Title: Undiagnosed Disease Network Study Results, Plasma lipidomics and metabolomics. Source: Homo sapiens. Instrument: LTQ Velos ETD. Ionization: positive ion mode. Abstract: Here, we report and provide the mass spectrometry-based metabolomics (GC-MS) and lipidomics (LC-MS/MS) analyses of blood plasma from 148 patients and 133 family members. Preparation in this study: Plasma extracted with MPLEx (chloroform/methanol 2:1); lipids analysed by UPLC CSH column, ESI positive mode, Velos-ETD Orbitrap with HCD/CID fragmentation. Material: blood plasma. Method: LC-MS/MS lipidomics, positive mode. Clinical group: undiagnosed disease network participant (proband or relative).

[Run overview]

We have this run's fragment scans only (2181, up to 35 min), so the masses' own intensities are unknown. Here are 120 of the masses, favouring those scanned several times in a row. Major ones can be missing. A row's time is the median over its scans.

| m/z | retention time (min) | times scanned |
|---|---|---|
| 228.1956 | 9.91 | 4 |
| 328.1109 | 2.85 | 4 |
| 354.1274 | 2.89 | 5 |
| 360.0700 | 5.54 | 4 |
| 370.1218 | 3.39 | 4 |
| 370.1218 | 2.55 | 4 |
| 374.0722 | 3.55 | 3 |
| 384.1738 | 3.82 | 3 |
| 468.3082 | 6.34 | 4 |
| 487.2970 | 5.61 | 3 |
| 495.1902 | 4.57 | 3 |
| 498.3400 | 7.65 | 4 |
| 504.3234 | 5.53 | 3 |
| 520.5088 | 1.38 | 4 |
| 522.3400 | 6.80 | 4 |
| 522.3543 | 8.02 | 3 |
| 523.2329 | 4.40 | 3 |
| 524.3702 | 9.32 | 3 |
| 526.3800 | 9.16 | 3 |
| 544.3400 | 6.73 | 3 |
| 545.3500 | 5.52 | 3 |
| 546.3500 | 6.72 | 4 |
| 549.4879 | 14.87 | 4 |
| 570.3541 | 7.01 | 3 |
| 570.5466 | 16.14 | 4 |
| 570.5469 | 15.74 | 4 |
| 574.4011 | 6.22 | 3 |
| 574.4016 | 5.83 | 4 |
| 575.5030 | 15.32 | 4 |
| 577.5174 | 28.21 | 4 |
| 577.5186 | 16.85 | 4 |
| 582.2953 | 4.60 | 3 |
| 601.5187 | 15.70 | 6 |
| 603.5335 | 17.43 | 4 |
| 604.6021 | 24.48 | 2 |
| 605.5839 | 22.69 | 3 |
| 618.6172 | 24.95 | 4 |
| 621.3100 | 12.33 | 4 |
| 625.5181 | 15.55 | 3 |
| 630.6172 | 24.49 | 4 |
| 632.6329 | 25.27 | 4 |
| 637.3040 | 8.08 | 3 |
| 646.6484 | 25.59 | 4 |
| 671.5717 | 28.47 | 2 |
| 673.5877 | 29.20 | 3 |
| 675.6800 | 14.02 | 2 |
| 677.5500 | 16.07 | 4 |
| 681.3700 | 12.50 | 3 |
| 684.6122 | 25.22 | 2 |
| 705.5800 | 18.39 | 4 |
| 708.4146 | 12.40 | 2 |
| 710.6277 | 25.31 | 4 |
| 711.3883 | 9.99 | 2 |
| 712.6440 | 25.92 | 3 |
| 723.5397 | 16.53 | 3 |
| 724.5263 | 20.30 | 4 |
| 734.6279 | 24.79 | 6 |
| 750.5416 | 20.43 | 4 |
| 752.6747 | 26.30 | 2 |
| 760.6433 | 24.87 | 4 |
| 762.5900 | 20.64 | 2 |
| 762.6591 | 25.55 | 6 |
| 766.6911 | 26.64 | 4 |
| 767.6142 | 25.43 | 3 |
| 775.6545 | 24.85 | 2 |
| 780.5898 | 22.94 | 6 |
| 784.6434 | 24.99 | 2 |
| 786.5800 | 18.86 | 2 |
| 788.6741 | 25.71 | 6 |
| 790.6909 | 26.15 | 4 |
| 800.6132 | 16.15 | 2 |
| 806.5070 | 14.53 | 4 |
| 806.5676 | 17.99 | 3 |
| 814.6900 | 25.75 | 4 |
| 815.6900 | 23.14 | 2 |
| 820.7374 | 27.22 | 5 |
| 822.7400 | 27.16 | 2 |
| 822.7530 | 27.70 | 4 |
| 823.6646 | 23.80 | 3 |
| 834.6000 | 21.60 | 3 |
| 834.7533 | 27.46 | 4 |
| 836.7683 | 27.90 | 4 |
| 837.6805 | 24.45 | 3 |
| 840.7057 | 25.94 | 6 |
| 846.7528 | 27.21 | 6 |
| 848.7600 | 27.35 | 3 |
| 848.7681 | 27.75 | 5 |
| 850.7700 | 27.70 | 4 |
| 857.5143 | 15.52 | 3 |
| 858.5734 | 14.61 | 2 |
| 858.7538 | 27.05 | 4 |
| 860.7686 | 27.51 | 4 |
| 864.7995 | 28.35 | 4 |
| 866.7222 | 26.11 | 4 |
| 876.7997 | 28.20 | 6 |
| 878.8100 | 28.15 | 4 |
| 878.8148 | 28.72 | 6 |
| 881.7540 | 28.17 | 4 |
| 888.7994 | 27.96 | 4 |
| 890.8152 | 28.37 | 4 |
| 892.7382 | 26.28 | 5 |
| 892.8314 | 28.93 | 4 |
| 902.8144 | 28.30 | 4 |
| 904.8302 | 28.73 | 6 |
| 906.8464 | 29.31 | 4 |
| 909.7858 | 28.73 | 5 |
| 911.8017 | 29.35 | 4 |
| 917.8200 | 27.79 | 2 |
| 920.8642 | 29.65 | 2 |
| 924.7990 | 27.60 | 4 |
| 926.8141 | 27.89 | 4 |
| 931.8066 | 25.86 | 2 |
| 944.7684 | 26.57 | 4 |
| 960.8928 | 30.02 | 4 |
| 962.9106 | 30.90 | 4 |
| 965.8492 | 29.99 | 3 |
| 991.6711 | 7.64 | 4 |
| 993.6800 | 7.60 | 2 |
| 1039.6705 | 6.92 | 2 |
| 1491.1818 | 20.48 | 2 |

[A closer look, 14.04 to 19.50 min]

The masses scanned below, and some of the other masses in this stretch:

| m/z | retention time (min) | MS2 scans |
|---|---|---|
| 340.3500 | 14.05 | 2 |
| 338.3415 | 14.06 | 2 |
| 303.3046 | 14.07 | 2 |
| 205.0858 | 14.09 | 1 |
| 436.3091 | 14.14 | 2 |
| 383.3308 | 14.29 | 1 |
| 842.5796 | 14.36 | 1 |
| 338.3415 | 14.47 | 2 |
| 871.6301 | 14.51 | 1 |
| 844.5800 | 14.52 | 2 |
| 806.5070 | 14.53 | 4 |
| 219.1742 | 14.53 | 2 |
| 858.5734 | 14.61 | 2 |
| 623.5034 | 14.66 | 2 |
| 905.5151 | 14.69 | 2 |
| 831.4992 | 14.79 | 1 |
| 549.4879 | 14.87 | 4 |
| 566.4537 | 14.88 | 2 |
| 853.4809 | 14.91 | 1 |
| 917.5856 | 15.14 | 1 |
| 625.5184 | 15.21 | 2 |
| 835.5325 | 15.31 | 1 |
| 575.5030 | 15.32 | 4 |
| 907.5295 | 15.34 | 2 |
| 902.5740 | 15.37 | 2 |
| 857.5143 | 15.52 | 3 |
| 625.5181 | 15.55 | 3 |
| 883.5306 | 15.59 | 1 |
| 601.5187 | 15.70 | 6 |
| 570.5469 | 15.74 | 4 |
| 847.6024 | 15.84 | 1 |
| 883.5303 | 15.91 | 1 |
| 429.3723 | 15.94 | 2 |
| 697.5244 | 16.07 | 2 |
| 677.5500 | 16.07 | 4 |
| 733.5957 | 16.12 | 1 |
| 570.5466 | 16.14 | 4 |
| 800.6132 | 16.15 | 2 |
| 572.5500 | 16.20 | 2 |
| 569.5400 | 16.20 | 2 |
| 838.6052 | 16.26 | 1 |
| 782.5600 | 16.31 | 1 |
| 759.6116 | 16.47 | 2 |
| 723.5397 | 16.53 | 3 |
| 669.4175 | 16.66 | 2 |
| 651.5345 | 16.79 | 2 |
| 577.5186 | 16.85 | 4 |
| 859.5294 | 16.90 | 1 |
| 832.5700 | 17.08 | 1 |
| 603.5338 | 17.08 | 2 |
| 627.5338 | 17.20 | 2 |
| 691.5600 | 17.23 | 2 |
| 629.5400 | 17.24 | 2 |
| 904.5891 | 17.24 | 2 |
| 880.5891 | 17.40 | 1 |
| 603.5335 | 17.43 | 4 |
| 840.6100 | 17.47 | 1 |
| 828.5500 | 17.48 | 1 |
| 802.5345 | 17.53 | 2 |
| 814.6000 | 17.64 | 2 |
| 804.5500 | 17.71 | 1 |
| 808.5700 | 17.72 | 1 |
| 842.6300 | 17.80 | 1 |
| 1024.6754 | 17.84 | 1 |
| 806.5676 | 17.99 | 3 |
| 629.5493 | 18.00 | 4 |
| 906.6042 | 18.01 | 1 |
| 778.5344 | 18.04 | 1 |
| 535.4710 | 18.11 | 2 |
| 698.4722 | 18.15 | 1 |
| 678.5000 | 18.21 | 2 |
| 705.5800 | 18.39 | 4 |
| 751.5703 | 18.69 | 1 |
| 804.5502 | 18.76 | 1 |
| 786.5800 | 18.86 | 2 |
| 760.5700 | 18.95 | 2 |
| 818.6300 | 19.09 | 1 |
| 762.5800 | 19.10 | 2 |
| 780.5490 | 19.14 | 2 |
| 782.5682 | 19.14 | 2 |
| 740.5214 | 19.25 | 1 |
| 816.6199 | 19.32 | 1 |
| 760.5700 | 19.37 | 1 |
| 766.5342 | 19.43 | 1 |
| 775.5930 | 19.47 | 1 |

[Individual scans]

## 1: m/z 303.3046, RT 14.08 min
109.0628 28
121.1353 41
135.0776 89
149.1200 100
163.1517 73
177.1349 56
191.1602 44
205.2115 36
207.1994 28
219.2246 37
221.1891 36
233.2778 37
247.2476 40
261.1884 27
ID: Composition C22H39+; not identified further. A better scan would help confirm this. Much of the strong signal is not assigned to this ion.

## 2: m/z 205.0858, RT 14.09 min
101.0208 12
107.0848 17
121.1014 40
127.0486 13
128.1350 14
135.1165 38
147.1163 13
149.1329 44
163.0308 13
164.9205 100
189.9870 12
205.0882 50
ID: Best ion formula, uncertain: C12H13O3+. A better scan would help confirm this.

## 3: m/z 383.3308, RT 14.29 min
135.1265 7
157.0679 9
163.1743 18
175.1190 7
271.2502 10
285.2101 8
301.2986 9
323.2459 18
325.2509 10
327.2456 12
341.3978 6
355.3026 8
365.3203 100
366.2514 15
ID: Best ion formula, uncertain: C27H43O+. (p = 0.84). Likely class: Steroids and steroid derivatives.
Assigned peaks:
- 365.3203 C27H41+ (H2O lost)
Structure candidates, most likely first:
- 7-dehydrodesmosterol, CC(C)=CCCC(C)C1CCC2C3=CC=C4CC(O)CCC4(C)C3CCC21C as [M+H]+ (0.47)
- CC(C)CCCC(C)C1CCC2C3=CC=C4CC(O)CCC4(C)C3=CCC21C as [M+H]+ (0.05)
- cholesta-5,7-dien-3beta,24S-diol, CC(C)C(O)CCC(C)C1CCC2C3=CC=C4CC(O)CCC4(C)C3CCC21C as [M+H-H2O]+ (0.04)
- other (0.44)

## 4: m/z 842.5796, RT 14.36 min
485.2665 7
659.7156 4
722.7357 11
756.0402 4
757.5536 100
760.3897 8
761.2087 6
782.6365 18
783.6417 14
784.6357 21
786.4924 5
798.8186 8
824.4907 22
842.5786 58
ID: Best ion formula, uncertain: C50H76N5O6+. Another ion of the same compound would help confirm this. (p = 0.57).
Assigned peaks:
- 757.5536 C48H73N2O5+ (C2H3N3O lost)
- 842.5786 C50H76N5O6+ (precursor)

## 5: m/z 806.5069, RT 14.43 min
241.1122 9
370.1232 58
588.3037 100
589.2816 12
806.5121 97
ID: Ion C48H69N3NaO6+, likely [M+Na]+ of C48H69N3O6; structure open. (p = 0.75). Likely class: Benzene and substituted derivatives. A better scan would help confirm this.
Assigned peaks:
- 370.1232 C27H16NO+
- 588.3037 C32H43N3NaO6+
- 806.5121 C48H69N3NaO6+ (precursor)

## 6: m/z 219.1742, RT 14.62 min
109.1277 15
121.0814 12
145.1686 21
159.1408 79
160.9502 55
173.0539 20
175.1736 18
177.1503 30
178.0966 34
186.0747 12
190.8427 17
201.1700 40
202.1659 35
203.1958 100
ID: Best ion formula, uncertain: C15H23O+. A better scan would help confirm this. Much of the strong signal is not assigned to this ion.

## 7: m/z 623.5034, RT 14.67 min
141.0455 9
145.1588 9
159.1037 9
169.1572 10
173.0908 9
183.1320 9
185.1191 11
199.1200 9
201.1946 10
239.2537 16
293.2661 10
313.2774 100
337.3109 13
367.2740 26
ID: Composition C41H67O4+; not identified further. A better scan would help confirm this. Much of the strong signal is not assigned to this ion.

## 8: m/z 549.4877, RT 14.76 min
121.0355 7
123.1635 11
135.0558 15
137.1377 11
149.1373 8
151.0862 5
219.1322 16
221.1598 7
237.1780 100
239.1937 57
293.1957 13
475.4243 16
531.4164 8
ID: Composition C35H65O4+; not identified further. A better scan would help confirm this.

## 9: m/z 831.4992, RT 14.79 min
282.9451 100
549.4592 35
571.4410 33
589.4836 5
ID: Likely the lipid PI 32:1 (C41H77O13P, [M+Na]+). A better scan would help confirm this. (p = 0.77).
Assigned peaks:
- 282.9451 C4H5NaO11P+
- 589.4836 C37H65O5+

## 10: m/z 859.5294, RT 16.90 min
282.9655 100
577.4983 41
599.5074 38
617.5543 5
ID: Best ion formula, uncertain: C43H81NaO13P+. A better scan would help confirm this.

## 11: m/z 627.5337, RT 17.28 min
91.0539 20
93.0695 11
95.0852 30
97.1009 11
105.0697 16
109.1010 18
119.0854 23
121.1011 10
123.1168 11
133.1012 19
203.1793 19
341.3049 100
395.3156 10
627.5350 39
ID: Best ion formula, uncertain: C41H71O4+.
Assigned peaks:
- 91.0539 C7H7+
- 93.0695 C7H9+
- 95.0852 C7H11+
- 97.1009 C7H13+
- 105.0697 C8H9+
- 109.1010 C8H13+
- 119.0854 C9H11+
- 121.1011 C9H13+
- 123.1168 C9H15+
- 133.1012 C10H13+
- 203.1793 C15H23+
- 341.3049 C21H41O3+
- 395.3156 C24H43O4+
- 627.5350 C41H71O4+ (precursor)

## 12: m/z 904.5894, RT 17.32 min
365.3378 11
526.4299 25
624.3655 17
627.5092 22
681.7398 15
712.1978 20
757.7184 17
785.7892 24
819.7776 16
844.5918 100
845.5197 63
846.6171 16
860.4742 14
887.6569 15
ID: Best ion formula, uncertain: C47H87NO13P+.

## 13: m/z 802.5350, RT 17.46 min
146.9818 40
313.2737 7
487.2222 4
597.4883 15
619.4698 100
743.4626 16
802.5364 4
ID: Ion C44H78NNaO8P+, likely [M+Na]+ of C44H78NO8P; structure open. (p = 0.99).
Assigned peaks:
- 146.9818 C2H5NaO4P+
- 313.2737 C19H37O3+
- 487.2222 C25H37NaO6P+
- 597.4883 C39H65O4+
- 743.4626 C41H69NaO8P+ (C3H9N lost)
- 802.5364 C44H78NNaO8P+ (precursor)

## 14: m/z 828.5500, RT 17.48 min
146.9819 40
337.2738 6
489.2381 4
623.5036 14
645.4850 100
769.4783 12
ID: Ion C46H80NNaO8P+, likely [M+Na]+ of C46H80NO8P; structure open. (p = 0.99).
Assigned peaks:
- 146.9819 C2H5NaO4P+
- 337.2738 C21H37O3+
- 769.4783 C43H71NaO8P+ (C3H9N lost)

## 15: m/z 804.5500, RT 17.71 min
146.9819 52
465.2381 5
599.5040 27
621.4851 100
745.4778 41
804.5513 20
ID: Ion C44H80NNaO8P+, likely [M+Na]+ of C44H80NO8P; structure open. (p = 0.94). Likely class: Glycerophospholipids.
Assigned peaks:
- 146.9819 C2H5NaO4P+
- 599.5040 C39H67O4+
- 745.4778 C41H71NaO8P+ (C3H9N lost)
- 804.5513 C44H80NNaO8P+ (precursor)

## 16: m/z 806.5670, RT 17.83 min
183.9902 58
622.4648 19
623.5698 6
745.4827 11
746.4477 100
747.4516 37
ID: Best ion formula, uncertain: C46H81NO8P+. Much of the strong signal is not assigned to this ion.

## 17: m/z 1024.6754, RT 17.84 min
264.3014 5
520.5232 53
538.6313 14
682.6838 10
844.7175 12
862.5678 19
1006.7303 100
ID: Best ion formula, uncertain: C52H98NO18+. A better scan would help confirm this. Much of the strong signal is not assigned to this ion.

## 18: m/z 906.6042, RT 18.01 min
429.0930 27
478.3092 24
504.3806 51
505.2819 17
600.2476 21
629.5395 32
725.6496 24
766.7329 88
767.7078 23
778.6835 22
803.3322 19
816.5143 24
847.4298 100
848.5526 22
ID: Best ion formula, uncertain: C47H89NO13P+. Another ion of the same compound would help confirm this. Much of the strong signal is not assigned to this ion.

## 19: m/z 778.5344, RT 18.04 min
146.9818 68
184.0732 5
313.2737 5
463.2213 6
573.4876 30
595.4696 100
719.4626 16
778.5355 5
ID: Best ion formula, uncertain: C42H78NNaO8P+. (p = 0.51). Likely class: Glycerophospholipids.
Assigned peaks:
- 146.9818 C2H5NaO4P+
- 313.2737 C19H37O3+
- 463.2213 C23H37NaO6P+
- 719.4626 C39H69NaO8P+ (C3H9N lost)
- 778.5355 C42H78NNaO8P+ (precursor)

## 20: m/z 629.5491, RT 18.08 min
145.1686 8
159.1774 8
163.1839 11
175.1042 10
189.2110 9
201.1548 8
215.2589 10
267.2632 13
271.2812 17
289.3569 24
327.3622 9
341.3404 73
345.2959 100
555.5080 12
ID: Best ion formula, uncertain: C41H73O4+. A better scan would help confirm this.

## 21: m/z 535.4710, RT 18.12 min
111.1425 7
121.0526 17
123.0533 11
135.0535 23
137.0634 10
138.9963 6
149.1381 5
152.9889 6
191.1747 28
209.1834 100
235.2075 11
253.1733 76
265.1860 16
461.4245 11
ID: Composition C34H63O4+; not identified further. A better scan would help confirm this.

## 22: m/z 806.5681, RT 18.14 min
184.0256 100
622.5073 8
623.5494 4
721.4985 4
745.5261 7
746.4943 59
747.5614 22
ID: Best ion formula, uncertain: C46H81NO8P+.

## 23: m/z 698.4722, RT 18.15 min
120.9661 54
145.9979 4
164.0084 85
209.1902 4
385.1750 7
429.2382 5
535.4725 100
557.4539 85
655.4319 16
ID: Ion C36H70NNaO8P+, likely [M+Na]+ of C36H70NO8P; structure open. (p = 0.99). Likely class: Glycerophospholipids.
Assigned peaks:
- 145.9979 C2H6NNaO3P+
- 164.0084 C2H8NNaO4P+
- 209.1902 C14H25O+
- 385.1750 C17H31NaO6P+
- 535.4725 C34H63O4+
- 557.4539 C34H62NaO4+
- 655.4319 C34H65NaO8P+ (C2H5N lost)

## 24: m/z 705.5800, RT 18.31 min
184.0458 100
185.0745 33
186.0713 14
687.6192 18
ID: Best ion formula, uncertain: C40H82O7P+. A better scan would help confirm this. Much of the strong signal is not assigned to this ion.

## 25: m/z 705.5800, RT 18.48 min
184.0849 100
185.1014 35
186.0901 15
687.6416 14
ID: Best ion formula, uncertain: C40H82O7P+. A better scan would help confirm this. (p = 0.73)

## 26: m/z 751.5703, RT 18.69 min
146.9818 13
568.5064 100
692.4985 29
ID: [M+Na]+ of SM 36:2;O2, C41H81N2O6P. (p = 0.99).
Assigned peaks:
- 146.9818 C2H5NaO4P+
- 692.4985 C38H72NNaO6P+ (C3H9N lost)

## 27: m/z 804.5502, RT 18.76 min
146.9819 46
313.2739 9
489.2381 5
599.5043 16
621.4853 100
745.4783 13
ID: Ion C44H80NNaO8P+, likely [M+Na]+ of C44H80NO8P; structure open. (p = 0.95). Likely class: Glycerophospholipids.
Assigned peaks:
- 146.9819 C2H5NaO4P+
- 313.2739 C19H37O3+
- 489.2381 C25H39NaO6P+
- 599.5043 C39H67O4+
- 745.4783 C41H71NaO8P+ (C3H9N lost)

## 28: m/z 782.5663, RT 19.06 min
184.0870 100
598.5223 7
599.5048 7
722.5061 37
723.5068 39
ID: Best ion formula, uncertain: C44H81NO8P+. A better scan would help confirm this.

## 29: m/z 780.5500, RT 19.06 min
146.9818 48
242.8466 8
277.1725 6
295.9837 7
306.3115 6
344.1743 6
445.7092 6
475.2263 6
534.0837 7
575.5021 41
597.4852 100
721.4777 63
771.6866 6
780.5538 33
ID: Ion C42H80NNaO8P+, likely [M+Na]+ of C42H80NO8P; structure open. (p = 0.80). Likely class: Glycerophospholipids.
Assigned peaks:
- 146.9818 C2H5NaO4P+
- 721.4777 C39H71NaO8P+ (C3H9N lost)
- 780.5538 C42H80NNaO8P+ (precursor)

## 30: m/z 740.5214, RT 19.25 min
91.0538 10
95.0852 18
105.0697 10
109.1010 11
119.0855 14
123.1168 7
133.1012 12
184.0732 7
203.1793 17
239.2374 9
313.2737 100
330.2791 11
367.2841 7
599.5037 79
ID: Composition C41H75NO8P+; not identified further. (p = 1.00). Likely class: Glycerophospholipids.
Assigned peaks:
- 91.0538 C7H7+
- 95.0852 C7H11+
- 105.0697 C8H9+
- 109.1010 C8H13+
- 119.0855 C9H11+
- 123.1168 C9H15+
- 133.1012 C10H13+
- 184.0732 C5H15NO4P+
- 203.1793 C15H23+
- 239.2374 C16H31O+
- 313.2737 C19H37O3+
- 330.2791 C22H36NO+
- 367.2841 C22H39O4+
- 599.5037 C39H67O4+

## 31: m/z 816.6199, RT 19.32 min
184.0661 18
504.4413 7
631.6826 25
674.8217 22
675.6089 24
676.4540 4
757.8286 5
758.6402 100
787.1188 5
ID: Best ion formula, uncertain: C44H87N3O8P+. Another ion of the same compound would help confirm this.

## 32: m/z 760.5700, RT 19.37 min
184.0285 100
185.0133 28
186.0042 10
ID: Best ion formula, uncertain: C45H78NO8+. A better scan would help confirm this. Much of the strong signal is not assigned to this ion.

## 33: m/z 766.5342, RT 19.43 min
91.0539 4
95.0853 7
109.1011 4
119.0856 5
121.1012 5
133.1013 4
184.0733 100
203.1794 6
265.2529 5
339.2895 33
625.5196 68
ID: Composition C43H77NO8P+; not identified further. (p = 1.00). Likely class: Glycerophospholipids.
Assigned peaks:
- 91.0539 C7H7+
- 95.0853 C7H11+
- 109.1011 C8H13+
- 119.0856 C9H11+
- 121.1012 C9H13+
- 133.1013 C10H13+
- 184.0733 C5H15NO4P+
- 203.1794 C15H23+
- 265.2529 C18H33O+
- 339.2895 C21H39O3+
- 625.5196 C41H69O4+

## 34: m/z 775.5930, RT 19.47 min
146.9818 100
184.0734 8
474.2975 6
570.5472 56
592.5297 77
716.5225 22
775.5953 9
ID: Best ion formula, uncertain: C42H84N2O8P+. A better scan would help confirm this. (p = 0.70).
Assigned peaks:
- 184.0734 C5H15NO4P+
- 474.2975 C24H45NO6P+
- 570.5472 C35H72NO4+
- 592.5297 C37H70NO4+
- 716.5225 C39H75NO8P+ (C3H9N lost)
- 775.5953 C42H84N2O8P+ (precursor)

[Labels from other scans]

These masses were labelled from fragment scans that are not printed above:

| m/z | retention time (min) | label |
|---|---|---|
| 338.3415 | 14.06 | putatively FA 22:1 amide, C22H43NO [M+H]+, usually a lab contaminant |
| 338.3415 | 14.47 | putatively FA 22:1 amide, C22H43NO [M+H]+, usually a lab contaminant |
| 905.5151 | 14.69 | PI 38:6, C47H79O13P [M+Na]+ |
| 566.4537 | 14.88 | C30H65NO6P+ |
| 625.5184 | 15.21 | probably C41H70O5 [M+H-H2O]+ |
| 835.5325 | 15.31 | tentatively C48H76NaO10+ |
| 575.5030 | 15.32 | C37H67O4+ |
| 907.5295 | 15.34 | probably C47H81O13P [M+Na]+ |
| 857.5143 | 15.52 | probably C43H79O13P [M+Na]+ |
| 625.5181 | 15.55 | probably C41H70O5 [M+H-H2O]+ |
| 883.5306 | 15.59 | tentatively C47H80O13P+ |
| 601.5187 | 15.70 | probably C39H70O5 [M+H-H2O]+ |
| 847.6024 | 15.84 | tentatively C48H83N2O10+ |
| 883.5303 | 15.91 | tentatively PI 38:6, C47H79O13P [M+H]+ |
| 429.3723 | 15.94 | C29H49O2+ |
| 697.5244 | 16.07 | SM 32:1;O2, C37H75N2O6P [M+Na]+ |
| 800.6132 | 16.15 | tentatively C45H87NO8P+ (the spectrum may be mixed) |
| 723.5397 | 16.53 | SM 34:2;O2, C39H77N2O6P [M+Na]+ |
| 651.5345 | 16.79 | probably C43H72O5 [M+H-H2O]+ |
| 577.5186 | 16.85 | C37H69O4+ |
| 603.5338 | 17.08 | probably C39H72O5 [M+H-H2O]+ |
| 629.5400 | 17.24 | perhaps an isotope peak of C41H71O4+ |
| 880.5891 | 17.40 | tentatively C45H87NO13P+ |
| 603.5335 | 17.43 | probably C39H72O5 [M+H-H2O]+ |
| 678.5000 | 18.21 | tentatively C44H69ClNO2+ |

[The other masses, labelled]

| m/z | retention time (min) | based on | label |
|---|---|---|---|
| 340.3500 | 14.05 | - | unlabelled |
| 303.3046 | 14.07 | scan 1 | probably C22H39+ (the spectrum may be mixed) |
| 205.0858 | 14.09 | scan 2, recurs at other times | tentatively C12H13O3+ (perhaps background, or a peak's tail) |
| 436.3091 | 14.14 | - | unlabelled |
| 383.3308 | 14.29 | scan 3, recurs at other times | tentatively C27H43O+ (perhaps background, or a peak's tail) |
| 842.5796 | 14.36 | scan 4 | tentatively C50H76N5O6+ |
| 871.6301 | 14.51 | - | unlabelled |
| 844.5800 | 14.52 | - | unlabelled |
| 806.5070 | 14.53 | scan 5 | probably C48H69N3O6 [M+Na]+ |
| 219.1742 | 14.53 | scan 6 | tentatively C15H23O+ (the spectrum may be mixed) |
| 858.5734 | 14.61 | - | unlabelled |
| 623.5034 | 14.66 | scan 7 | probably C41H67O4+ (the spectrum may be mixed) |
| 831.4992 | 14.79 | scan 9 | likely PI 32:1, C41H77O13P [M+Na]+ |
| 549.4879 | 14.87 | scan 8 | probably C35H65O4+ |
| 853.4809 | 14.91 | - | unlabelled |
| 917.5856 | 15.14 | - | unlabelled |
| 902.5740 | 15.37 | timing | probably [M+NH4]+ of the molecule that gives 907.5295 (C47H81O13P) |
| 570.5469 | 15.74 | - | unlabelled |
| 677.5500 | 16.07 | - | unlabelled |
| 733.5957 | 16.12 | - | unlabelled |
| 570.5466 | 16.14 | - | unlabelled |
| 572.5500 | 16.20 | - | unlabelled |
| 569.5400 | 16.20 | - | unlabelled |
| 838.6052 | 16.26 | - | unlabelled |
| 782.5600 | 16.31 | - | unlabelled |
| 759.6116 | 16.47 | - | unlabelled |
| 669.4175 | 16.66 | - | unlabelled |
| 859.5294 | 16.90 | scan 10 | tentatively C43H81NaO13P+ |
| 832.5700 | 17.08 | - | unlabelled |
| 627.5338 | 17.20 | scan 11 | tentatively C41H71O4+ |
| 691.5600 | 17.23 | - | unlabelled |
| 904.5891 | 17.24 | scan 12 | tentatively C47H87NO13P+ |
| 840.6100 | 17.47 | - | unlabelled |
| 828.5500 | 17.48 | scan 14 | probably C46H80NO8P [M+Na]+ |
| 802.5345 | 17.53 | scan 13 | probably C44H78NO8P [M+Na]+ |
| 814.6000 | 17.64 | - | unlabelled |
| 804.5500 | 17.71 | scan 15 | probably C44H80NO8P [M+Na]+ |
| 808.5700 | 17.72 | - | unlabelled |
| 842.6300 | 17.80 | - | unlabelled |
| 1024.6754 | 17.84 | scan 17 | tentatively C52H98NO18+ (the spectrum may be mixed) |
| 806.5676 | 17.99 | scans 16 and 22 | tentatively C46H81NO8P+ (the spectrum may be mixed) |
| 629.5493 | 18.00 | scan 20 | tentatively C41H73O4+ |
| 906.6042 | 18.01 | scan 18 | tentatively C47H89NO13P+ (the spectrum may be mixed) |
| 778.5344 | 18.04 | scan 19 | tentatively C42H78NNaO8P+ |
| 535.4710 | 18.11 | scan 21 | probably C34H63O4+ |
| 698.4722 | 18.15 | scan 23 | probably C36H70NO8P [M+Na]+ |
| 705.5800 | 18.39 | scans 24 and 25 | tentatively C40H82O7P+ (the spectrum may be mixed) |
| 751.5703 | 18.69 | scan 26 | SM 36:2;O2, C41H81N2O6P [M+Na]+ |
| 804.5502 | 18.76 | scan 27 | probably C44H80NO8P [M+Na]+ |
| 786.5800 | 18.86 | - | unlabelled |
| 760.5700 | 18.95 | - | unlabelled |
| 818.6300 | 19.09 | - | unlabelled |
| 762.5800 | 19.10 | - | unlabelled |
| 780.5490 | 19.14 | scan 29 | probably C42H80NO8P [M+Na]+ |
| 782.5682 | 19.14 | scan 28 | tentatively C44H81NO8P+ |
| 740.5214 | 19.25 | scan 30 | C41H75NO8P+ |
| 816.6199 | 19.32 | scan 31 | tentatively C44H87N3O8P+ |
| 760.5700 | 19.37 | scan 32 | tentatively C45H78NO8+ (the spectrum may be mixed) |
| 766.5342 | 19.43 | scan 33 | C43H77NO8P+ |
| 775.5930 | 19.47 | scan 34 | tentatively C42H84N2O8P+ |

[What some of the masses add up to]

- At 15.34 min, 2 masses probably come from one molecule, C47H81O13P: 907.5295 [M+Na]+ and 902.5740 [M+NH4]+.